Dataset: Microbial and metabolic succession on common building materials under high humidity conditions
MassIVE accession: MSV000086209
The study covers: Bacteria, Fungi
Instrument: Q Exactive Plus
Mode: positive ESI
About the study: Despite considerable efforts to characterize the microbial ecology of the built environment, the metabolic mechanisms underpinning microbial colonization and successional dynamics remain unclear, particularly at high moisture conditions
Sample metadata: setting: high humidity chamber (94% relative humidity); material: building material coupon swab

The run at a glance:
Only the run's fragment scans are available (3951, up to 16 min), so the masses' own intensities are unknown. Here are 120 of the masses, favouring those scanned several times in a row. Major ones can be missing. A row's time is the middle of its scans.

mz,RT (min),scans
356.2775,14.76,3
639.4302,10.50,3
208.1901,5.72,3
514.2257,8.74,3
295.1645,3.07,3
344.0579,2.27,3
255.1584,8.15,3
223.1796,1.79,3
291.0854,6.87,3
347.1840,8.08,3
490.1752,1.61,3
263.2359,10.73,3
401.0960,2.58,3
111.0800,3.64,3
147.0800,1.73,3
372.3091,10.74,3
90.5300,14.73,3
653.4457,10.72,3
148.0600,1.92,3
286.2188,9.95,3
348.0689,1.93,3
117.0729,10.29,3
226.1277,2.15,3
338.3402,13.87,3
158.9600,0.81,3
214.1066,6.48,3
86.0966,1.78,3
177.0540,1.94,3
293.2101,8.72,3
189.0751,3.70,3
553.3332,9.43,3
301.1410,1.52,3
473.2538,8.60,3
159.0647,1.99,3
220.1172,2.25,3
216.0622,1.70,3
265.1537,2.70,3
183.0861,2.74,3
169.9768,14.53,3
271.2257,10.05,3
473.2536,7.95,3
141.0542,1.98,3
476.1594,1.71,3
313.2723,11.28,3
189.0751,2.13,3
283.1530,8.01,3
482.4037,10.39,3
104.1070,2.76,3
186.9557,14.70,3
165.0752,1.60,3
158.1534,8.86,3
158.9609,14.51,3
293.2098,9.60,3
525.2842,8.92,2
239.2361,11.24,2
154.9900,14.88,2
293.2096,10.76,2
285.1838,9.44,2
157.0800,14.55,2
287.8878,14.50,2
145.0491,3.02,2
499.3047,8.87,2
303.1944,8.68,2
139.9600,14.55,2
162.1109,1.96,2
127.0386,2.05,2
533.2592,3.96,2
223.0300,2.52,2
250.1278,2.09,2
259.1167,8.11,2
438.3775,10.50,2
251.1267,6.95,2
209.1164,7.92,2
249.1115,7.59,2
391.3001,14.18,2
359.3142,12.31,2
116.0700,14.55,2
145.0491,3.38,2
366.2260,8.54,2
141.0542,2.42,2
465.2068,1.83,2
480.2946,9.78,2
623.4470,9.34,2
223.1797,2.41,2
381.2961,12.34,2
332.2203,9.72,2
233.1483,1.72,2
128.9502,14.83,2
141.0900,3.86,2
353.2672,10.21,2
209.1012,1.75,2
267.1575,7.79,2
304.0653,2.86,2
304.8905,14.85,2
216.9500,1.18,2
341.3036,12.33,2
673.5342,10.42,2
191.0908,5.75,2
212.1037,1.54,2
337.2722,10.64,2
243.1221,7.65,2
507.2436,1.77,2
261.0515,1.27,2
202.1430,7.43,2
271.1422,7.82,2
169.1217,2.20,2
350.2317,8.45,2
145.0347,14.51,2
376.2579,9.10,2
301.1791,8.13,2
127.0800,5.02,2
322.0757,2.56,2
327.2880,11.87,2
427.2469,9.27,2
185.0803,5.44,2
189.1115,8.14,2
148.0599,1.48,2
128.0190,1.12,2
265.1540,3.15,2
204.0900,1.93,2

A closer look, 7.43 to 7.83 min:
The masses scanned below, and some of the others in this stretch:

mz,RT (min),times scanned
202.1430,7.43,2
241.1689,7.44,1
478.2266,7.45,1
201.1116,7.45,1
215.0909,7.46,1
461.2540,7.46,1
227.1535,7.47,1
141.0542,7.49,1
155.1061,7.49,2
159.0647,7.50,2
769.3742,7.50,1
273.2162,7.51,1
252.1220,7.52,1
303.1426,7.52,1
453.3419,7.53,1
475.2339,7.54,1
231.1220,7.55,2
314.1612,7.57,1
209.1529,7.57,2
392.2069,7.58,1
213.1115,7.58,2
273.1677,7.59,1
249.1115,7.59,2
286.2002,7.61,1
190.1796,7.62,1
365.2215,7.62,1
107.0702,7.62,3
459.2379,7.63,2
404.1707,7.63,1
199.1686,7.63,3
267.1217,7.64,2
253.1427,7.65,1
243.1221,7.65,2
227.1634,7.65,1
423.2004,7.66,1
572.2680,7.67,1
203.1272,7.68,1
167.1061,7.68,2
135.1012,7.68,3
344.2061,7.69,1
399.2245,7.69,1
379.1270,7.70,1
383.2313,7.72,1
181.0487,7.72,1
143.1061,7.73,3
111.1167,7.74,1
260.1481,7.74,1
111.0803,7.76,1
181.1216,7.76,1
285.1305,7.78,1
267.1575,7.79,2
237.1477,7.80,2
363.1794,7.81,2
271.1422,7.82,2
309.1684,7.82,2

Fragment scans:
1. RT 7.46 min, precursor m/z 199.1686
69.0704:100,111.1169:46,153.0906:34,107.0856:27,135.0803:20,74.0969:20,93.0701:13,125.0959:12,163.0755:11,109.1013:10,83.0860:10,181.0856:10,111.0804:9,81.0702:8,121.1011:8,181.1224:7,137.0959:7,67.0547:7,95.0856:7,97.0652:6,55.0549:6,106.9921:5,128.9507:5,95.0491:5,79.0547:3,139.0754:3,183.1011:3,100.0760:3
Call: Likely formula C12H22O2 ([M+H]+, ion C12H23O2+).
Annotated peaks:
  55.0549 = C4H7+ loss of C8H16O2
  67.0547 = C5H7+ loss of C7H16O2
  69.0704 = C5H9+ loss of C7H14O2
  81.0702 = C6H9+ loss of C6H14O2
  83.0860 = C6H11+ loss of C6H12O2
  93.0701 = C7H9+
  95.0491 = C6H7O+
  95.0856 = C7H11+ loss of C5H12O2
  97.0652 = C6H9O+ loss of C6H14O
  107.0856 = C8H11+
  109.1013 = C8H13+ loss of C4H10O2
  111.0804 = C7H11O+ loss of C5H12O
  111.1169 = C8H15+ loss of C4H8O2
  121.1011 = C9H13+
  125.0959 = C8H13O+ loss of C4H10O
  137.0959 = C9H13O+

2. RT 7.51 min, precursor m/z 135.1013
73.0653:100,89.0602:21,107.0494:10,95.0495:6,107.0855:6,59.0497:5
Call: Likely 2-(2-Ethoxyethoxy)ethanol, CCOCCOCCO (C6H14O3, [M+H]+). Likely class: Organooxygen compounds.
Possible structures for C6H14O3 [M+H]+ (probability):
  2-(2-Ethoxyethoxy)ethanol, CCOCCOCCO (0.80)
  not listed (0.20)
Annotated peaks:
  59.0497 = C3H7O+ loss of C3H8O2
  73.0653 = C4H9O+ loss of C2H6O2
  89.0602 = C4H9O2+ loss of C2H6O

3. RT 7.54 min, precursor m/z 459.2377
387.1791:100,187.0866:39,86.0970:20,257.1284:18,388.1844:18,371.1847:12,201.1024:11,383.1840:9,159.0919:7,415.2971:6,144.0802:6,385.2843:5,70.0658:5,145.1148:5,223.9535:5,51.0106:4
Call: Small ions: 159.0919 C10H11N2+, 144.0802 C10H10N+, 86.0970 C5H12N+.

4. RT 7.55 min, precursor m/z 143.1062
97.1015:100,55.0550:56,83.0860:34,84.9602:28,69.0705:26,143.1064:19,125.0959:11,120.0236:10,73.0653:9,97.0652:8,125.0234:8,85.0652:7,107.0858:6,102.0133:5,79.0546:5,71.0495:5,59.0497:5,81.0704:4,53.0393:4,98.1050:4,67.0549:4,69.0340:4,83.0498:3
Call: Likely formula C8H14O2 ([M+H]+, ion C8H15O2+).
Annotated peaks:
  53.0393 = C4H5+ loss of C4H10O2
  55.0550 = C4H7+ loss of C4H8O2
  59.0497 = C3H7O+ loss of C5H8O
  69.0705 = C5H9+ loss of C3H6O2
  71.0495 = C4H7O+ loss of C4H8O
  73.0653 = C4H9O+ loss of C4H6O
  79.0546 = C6H7+
  81.0704 = C6H9+ loss of C2H6O2
  83.0860 = C6H11+ loss of C2H4O2
  85.0652 = C5H9O+ loss of C3H6O
  97.0652 = C6H9O+ loss of C2H6O
  97.1015 = C7H13+ loss of CH2O2
  107.0858 = C8H11+ loss of 2 H2O
  125.0959 = C8H13O+ loss of H2O
  143.1064 = precursor

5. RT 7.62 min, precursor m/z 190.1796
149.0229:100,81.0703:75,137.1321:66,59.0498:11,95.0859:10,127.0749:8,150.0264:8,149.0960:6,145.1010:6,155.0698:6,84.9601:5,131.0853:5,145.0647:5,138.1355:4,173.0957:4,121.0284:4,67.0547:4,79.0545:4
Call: Likely formula C10H20O2 ([M+NH4]+, ion C10H24NO2+).
Possible structures for C10H20O2 [M+NH4]+ (probability):
  Terpin, CC1(O)CCC(C(C)(C)O)CC1 (0.47)
  P-Menthane-3,8-diol, CC1CCC(C(C)(C)O)C(O)C1 (0.18)
  hydroxymenthol, CC(C)C1CC(O)C(C)CC1O (0.08)
  2-(2-hydroxypropan-2-yl)-1-methylcyclohexan-1-ol, CC(C)(O)C1CCCCC1(C)O (0.06)
  not listed (0.21)
Annotated peaks:
  59.0498 = C3H7O+ loss of C7H17NO
  81.0703 = C6H9+
  95.0859 = C7H11+
  137.1321 = C10H17+ loss of 2 H2O + NH3

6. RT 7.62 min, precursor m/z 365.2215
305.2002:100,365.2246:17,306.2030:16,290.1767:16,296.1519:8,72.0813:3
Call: Ion formula C23H29N2O2+; adduct and structure open.
Annotated peaks:
  290.1767 = C20H22N2+•
  305.2002 = C21H25N2+ loss of C2H4O2
  365.2246 = precursor

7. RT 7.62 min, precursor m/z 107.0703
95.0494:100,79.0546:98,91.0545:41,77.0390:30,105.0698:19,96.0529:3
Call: Ion formula C4H11O3+; adduct and structure open. This scan alone may not settle the call.

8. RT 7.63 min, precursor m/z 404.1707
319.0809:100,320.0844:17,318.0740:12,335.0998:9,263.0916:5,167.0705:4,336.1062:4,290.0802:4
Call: Tentative formulas, best first: C21H26NO7+, score 0.12.

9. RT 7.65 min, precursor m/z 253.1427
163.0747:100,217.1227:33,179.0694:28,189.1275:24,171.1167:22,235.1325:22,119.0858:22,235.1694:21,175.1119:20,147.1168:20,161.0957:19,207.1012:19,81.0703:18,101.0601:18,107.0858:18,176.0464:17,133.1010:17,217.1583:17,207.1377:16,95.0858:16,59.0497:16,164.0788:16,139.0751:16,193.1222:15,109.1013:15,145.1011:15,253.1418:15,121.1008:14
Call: Likely formula C14H20O4 ([M+H]+, ion C14H21O4+).
Annotated peaks:
  59.0497 = C3H7O+ loss of C11H14O3
  81.0703 = C6H9+ loss of C8H12O4
  95.0858 = C7H11+ loss of C7H10O4
  101.0601 = C5H9O2+ loss of C9H12O2
  107.0858 = C8H11+ loss of C6H10O4
  109.1013 = C8H13+ loss of C6H8O4
  119.0858 = C9H11+ loss of C5H10O4
  121.1008 = C9H13+ loss of C5H8O4
  133.1010 = C10H13+ loss of C4H8O4
  139.0751 = C8H11O2+ loss of C6H10O2
  145.1011 = C11H13+ loss of C3H8O4
  147.1168 = C11H15+ loss of C3H6O4
  161.0957 = C11H13O+ loss of C3H8O3
  163.0747 = C10H11O2+ loss of C4H10O2
  171.1167 = C13H15+
  175.1119 = C12H15O+ loss of C2H6O3
  179.0694 = C10H11O3+ loss of C4H10O
  189.1275 = C13H17O+ loss of CH2O2 + H2O
  193.1222 = C12H17O2+ loss of C2H4O2
  207.1012 = C12H15O3+ loss of C2H6O
  207.1377 = C13H19O2+ loss of CH2O2
  217.1227 = C14H17O2+ loss of 2 H2O
  235.1325 = C14H19O3+ loss of H2O
  253.1418 = precursor

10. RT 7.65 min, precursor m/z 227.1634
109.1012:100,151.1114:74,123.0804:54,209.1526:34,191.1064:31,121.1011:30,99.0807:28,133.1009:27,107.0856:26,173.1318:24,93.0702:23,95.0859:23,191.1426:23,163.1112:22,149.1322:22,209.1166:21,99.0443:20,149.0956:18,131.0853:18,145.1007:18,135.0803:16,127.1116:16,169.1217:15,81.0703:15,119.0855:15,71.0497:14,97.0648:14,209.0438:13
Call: Likely formula C13H22O3 ([M+H]+, ion C13H23O3+).
Possible structures for C13H22O3 [M+H]+ (probability):
  6,6-dimethyl-2,5,10-undecanetrione, CC(=O)CCCC(C)(C)C(=O)CCC(C)=O (0.19)
  not listed (0.81)
Annotated peaks:
  71.0497 = C4H7O+ loss of C9H16O2
  81.0703 = C6H9+ loss of C7H14O3
  93.0702 = C7H9+ loss of C6H14O3
  95.0859 = C7H11+ loss of C6H12O3
  97.0648 = C6H9O+ loss of C7H14O2
  99.0443 = C5H7O2+ loss of C8H16O
  99.0807 = C6H11O+ loss of C7H12O2
  107.0856 = C8H11+ loss of C5H12O3
  109.1012 = C8H13+ loss of C5H10O3
  119.0855 = C9H11+
  121.1011 = C9H13+ loss of C4H10O3
  123.0804 = C8H11O+ loss of C5H12O2
  127.1116 = C8H15O+ loss of C5H8O2
  131.0853 = C10H11+
  133.1009 = C10H13+
  145.1007 = C11H13+
  149.0956 = C10H13O+
  149.1322 = C11H17+ loss of C2H6O3
  151.1114 = C10H15O+ loss of C3H8O2
  163.1112 = C11H15O+
  169.1217 = C10H17O2+ loss of C3H6O
  173.1318 = C13H17+ loss of 3 H2O
  191.1426 = C13H19O+ loss of 2 H2O
  209.1526 = C13H21O2+ loss of H2O

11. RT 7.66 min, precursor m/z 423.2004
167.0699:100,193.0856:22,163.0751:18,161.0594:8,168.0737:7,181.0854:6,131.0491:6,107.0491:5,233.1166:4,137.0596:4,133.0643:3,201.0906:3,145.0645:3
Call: Tentatively 5,5'-Dimethoxysecoisolariciresinol, COc1cc(CC(CO)C(CO)Cc2cc(OC)c(O)c(OC)c2)cc(OC)c1O (C22H30O8, [M+H]+).
Possible structures for C22H30O8 [M+H]+ (probability):
  5,5'-Dimethoxysecoisolariciresinol, COc1cc(CC(CO)C(CO)Cc2cc(OC)c(O)c(OC)c2)cc(OC)c1O (0.56)
  COc1cc(CC(O)C(O)CC(O)CCc2cc(OC)c(O)c(OC)c2)ccc1O (0.04)
  not listed (0.40)
Annotated peaks:
  107.0491 = C7H7O+
  131.0491 = C9H7O+
  161.0594 = C10H9O2+
  163.0751 = C10H11O2+
  167.0699 = C9H11O3+
  181.0854 = C10H13O3+
  193.0856 = C11H13O3+

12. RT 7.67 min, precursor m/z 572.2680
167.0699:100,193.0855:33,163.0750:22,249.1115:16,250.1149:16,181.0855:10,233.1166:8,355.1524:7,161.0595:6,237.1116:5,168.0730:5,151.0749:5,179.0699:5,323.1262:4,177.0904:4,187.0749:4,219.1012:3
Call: Tentatively Ssioriside, COc1cc(CC(CO)C(COC2OCC(O)C(O)C2O)Cc2cc(OC)c(O)c(OC)c2)cc(OC)c1O or a related isomer (C27H38O12, [M+NH4]+). Likely class: Lignan glycosides.
Annotated peaks:
  151.0749 = C9H11O2+
  161.0595 = C10H9O2+
  163.0750 = C10H11O2+
  167.0699 = C9H11O3+
  177.0904 = C11H13O2+
  179.0699 = C10H11O3+
  181.0855 = C10H13O3+
  187.0749 = C12H11O2+
  193.0855 = C11H13O3+
  233.1166 = C14H17O3+
  237.1116 = C13H17O4+
  249.1115 = C14H17O4+

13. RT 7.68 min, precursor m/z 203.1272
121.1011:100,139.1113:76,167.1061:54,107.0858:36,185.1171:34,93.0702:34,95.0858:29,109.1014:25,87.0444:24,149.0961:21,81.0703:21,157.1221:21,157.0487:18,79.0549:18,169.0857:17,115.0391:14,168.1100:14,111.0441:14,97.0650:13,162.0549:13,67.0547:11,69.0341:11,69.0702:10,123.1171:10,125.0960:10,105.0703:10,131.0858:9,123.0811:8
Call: Likely formula C10H18O4 ([M+H]+, ion C10H19O4+).
Possible structures for C10H18O4 [M+H]+ (probability):
  Sebacic acid, O=C(O)CCCCCCCCC(=O)O (0.14)
  not listed (0.86)
Annotated peaks:
  67.0547 = C5H7+ loss of C5H12O4
  69.0341 = C4H5O+ loss of C6H14O3
  69.0702 = C5H9+ loss of C5H10O4
  79.0549 = C6H7+
  81.0703 = C6H9+ loss of C4H10O4
  87.0444 = C4H7O2+ loss of C6H12O2
  93.0702 = C7H9+
  95.0858 = C7H11+ loss of C3H8O4
  97.0650 = C6H9O+ loss of C4H10O3
  105.0703 = C8H9+
  107.0858 = C8H11+
  109.1014 = C8H13+ loss of C2H6O4
  111.0441 = C6H7O2+
  115.0391 = C5H7O3+ loss of C5H12O
  121.1011 = C9H13+
  123.0811 = C8H11O+
  123.1171 = C9H15+ loss of CH4O4
  125.0960 = C8H13O+ loss of C2H6O3
  131.0858 = C10H11+
  139.1113 = C9H15O+ loss of CH2O2 + H2O
  149.0961 = C10H13O+ loss of 3 H2O
  157.1221 = C9H17O2+ loss of CH2O2
  167.1061 = C10H15O2+ loss of 2 H2O
  169.0857 = C9H13O3+
  185.1171 = C10H17O3+ loss of H2O

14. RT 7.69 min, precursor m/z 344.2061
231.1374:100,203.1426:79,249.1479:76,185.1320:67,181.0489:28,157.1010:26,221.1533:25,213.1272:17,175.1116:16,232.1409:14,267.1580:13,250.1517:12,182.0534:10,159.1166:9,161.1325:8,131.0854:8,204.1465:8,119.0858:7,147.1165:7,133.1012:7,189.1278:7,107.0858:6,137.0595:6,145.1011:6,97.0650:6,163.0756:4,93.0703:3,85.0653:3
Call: Likely formula C17H26O6 ([M+NH4]+, ion C17H30NO6+).
Annotated peaks:
  97.0650 = C6H9O+
  107.0858 = C8H11+
  119.0858 = C9H11+
  131.0854 = C10H11+
  133.1012 = C10H13+
  137.0595 = C8H9O2+
  145.1011 = C11H13+
  147.1165 = C11H15+ loss of C6H15NO6
  157.1010 = C12H13+
  159.1166 = C12H15+
  161.1325 = C12H17+ loss of C5H13NO6
  175.1116 = C12H15O+
  181.0489 = C9H9O4+
  185.1320 = C14H17+
  189.1278 = C13H17O+
  203.1426 = C14H19O+
  213.1272 = C15H17O+
  221.1533 = C14H21O2+ loss of C3H9NO4
  231.1374 = C15H19O2+
  249.1479 = C15H21O3+
  267.1580 = C15H23O4+ loss of C2H7NO2

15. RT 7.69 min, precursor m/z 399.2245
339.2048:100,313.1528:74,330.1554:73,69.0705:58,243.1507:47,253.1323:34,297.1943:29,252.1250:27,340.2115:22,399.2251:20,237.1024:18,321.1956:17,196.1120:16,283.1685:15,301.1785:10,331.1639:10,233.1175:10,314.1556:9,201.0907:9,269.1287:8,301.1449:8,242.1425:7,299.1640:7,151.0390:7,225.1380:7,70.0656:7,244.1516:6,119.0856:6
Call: Tentative composition C23H31N2O4+. This scan alone may not settle the call.

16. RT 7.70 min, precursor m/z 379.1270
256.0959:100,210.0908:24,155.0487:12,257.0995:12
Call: Tentative formulas, best first: C13H23N4O7S+, score 0.13.

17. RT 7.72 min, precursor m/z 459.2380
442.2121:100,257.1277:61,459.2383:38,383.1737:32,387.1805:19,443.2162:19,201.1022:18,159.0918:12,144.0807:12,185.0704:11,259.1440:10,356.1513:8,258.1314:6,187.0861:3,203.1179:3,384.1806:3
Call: Losses from the precursor: NH3 to 442.2121. Tentative formulas, best first: C27H31N4O3+, score 0.80. If right, neutral C27H30N4O3, [M+H]+. Assuming C27H31N4O3+: assigned product ions: 442.2121 C27H28N3O3+, 387.1805 C23H23N4O2+, 383.1737 C25H23N2O2+, 259.1440 C15H19N2O2+, 257.1277 C15H17N2O2+, 201.1022 C12H13N2O+, 185.0704 C11H9N2O+, 159.0918 C10H11N2+, 144.0807 C10H10N+.

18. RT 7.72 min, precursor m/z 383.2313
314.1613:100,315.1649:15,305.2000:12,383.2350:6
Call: Likely formula C23H30N2O3 ([M+H]+, ion C23H31N2O3+). This scan alone may not settle the call.
Possible structures for C23H30N2O3 [M+H]+ (probability):
  C=CC(C)(C)c1[nH]c2cccc3c2c1CC1N(C)CC(C)C(OC(C)=O)C31O (in silico) (0.14)
  not listed (0.86)
Annotated peaks:
  305.2000 = C21H25N2+ loss of C2H6O3
  314.1613 = C18H22N2O3+•
  383.2350 = precursor

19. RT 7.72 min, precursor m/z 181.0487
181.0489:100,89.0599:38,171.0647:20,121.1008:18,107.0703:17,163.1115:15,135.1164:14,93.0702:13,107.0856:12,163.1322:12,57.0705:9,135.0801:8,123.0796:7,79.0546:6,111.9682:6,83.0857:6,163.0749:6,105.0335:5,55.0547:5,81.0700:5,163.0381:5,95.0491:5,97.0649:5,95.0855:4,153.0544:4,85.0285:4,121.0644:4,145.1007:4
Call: Tentative composition C9H9O4+.

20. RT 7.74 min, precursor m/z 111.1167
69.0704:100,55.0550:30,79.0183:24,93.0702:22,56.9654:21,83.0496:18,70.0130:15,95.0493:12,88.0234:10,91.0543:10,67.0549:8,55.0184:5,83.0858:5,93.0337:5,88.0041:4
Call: Tentative composition C8H15+. This scan alone may not settle the call.
Annotated peaks:
  55.0550 = C4H7+ loss of C4H8
  67.0549 = C5H7+ loss of C3H8
  69.0704 = C5H9+ loss of C3H6
  83.0858 = C6H11+ loss of C2H4

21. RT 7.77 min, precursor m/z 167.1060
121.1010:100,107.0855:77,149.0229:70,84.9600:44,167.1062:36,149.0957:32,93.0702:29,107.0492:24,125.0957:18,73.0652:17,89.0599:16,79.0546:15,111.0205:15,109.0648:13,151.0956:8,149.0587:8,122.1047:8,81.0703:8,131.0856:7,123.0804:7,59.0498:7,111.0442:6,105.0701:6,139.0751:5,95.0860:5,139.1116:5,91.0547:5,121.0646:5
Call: Likely formula C10H14O2 ([M+H]+, ion C10H15O2+).
Possible structures for C10H14O2 [M+H]+ (probability):
  C=C(C)C1CC(=O)C2(C)OC2C1 (0.35)
  Nepetalactone, CC1=COC(=O)C2C(C)CCC12 (0.11)
  Wine lactone, CC1=CC2OC(=O)C(C)C2CC1 (0.07)
  not listed (0.47)
Annotated peaks:
  59.0498 = C3H7O+ loss of C7H8O
  73.0652 = C4H9O+ loss of C6H6O
  79.0546 = C6H7+ loss of C4H8O2
  81.0703 = C6H9+ loss of C4H6O2
  91.0547 = C7H7+ loss of C3H8O2
  93.0702 = C7H9+ loss of C3H6O2
  95.0860 = C7H11+ loss of C3H4O2
  105.0701 = C8H9+ loss of C2H6O2
  107.0492 = C7H7O+ loss of C3H8O
  107.0855 = C8H11+ loss of C2H4O2
  109.0648 = C7H9O+ loss of C3H6O
  111.0442 = C6H7O2+ loss of C4H8
  121.0646 = C8H9O+ loss of C2H6O
  121.1010 = C9H13+ loss of CH2O2
  123.0804 = C8H11O+ loss of C2H4O
  125.0957 = C8H13O+ loss of C2H2O
  131.0856 = C10H11+ loss of 2 H2O
  139.0751 = C8H11O2+ loss of C2H4
  139.1116 = C9H15O+ loss of CO
  149.0957 = C10H13O+ loss of H2O
  167.1062 = precursor

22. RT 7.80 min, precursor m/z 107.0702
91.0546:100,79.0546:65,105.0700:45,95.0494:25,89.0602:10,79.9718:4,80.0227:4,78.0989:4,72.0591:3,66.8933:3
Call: Ion formula C4H11O3+; adduct and structure open. This scan alone may not settle the call. Some main peaks are unassigned, so the spectrum may be mixed.

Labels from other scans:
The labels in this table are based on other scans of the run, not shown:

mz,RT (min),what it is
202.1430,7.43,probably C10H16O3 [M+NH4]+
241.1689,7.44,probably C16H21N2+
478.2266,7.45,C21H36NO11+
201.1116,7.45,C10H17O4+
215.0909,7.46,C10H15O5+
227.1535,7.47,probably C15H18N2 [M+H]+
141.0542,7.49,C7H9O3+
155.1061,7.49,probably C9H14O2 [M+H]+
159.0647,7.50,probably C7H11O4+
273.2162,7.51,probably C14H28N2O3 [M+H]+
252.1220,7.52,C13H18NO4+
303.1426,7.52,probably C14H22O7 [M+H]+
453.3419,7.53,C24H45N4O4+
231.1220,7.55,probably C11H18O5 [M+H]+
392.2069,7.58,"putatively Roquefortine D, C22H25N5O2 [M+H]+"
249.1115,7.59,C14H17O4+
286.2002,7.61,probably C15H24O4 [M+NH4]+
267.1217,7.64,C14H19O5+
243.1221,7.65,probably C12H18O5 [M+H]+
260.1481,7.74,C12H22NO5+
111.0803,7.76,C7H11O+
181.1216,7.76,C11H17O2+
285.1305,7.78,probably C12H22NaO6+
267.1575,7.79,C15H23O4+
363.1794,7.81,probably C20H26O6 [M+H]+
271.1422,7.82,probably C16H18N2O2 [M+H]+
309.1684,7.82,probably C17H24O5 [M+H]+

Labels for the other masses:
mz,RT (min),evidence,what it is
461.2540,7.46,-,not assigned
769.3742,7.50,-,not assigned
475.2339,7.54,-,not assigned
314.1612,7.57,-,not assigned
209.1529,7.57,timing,probably [M+H-H2O]+ of the molecule that gives 227.1634 (C13H22O3)
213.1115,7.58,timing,probably [M+H-H2O]+ of the molecule that gives 231.1220 (C11H18O5)
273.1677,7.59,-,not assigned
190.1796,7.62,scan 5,probably C10H20O2 [M+NH4]+
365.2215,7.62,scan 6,C23H29N2O2+
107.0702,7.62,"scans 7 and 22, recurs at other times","probably C4H11O3+ (perhaps background, or a peak's tail)"
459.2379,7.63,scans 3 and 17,not assigned
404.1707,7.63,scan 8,not assigned
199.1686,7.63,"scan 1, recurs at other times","probably C12H22O2 [M+H]+ (perhaps background, or a peak's tail)"
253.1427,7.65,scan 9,probably C14H20O4 [M+H]+
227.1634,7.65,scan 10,probably C13H22O3 [M+H]+
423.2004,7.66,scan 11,"tentatively 5,5'-Dimethoxysecoisolariciresinol, C22H30O8 [M+H]+"
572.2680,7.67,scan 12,"tentatively Ssioriside or an isomer, C27H38O12 [M+NH4]+"
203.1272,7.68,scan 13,probably C10H18O4 [M+H]+
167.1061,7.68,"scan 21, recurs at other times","probably C10H14O2 [M+H]+ (perhaps background, or a peak's tail)"
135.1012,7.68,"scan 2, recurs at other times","likely 2-(2-Ethoxyethoxy)ethanol, C6H14O3 [M+H]+, usually a lab contaminant (perhaps background, or a peak's tail)"
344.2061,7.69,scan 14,probably C17H26O6 [M+NH4]+
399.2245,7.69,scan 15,tentatively C23H31N2O4+
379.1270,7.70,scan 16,not assigned
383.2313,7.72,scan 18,probably C23H30N2O3 [M+H]+
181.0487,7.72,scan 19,tentatively C9H9O4+
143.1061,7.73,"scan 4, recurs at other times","probably C8H14O2 [M+H]+ (perhaps background, or a peak's tail)"
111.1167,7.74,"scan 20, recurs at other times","tentatively C8H15+ (perhaps background, or a peak's tail)"
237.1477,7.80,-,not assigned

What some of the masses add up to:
- At 7.55 min, 2 masses probably come from one molecule, C11H18O5: 231.1220 [M+H]+ and 213.1115 [M+H-H2O]+.
- At 7.65 min, 2 masses probably come from one molecule, C13H22O3: 227.1634 [M+H]+ and 209.1529 [M+H-H2O]+.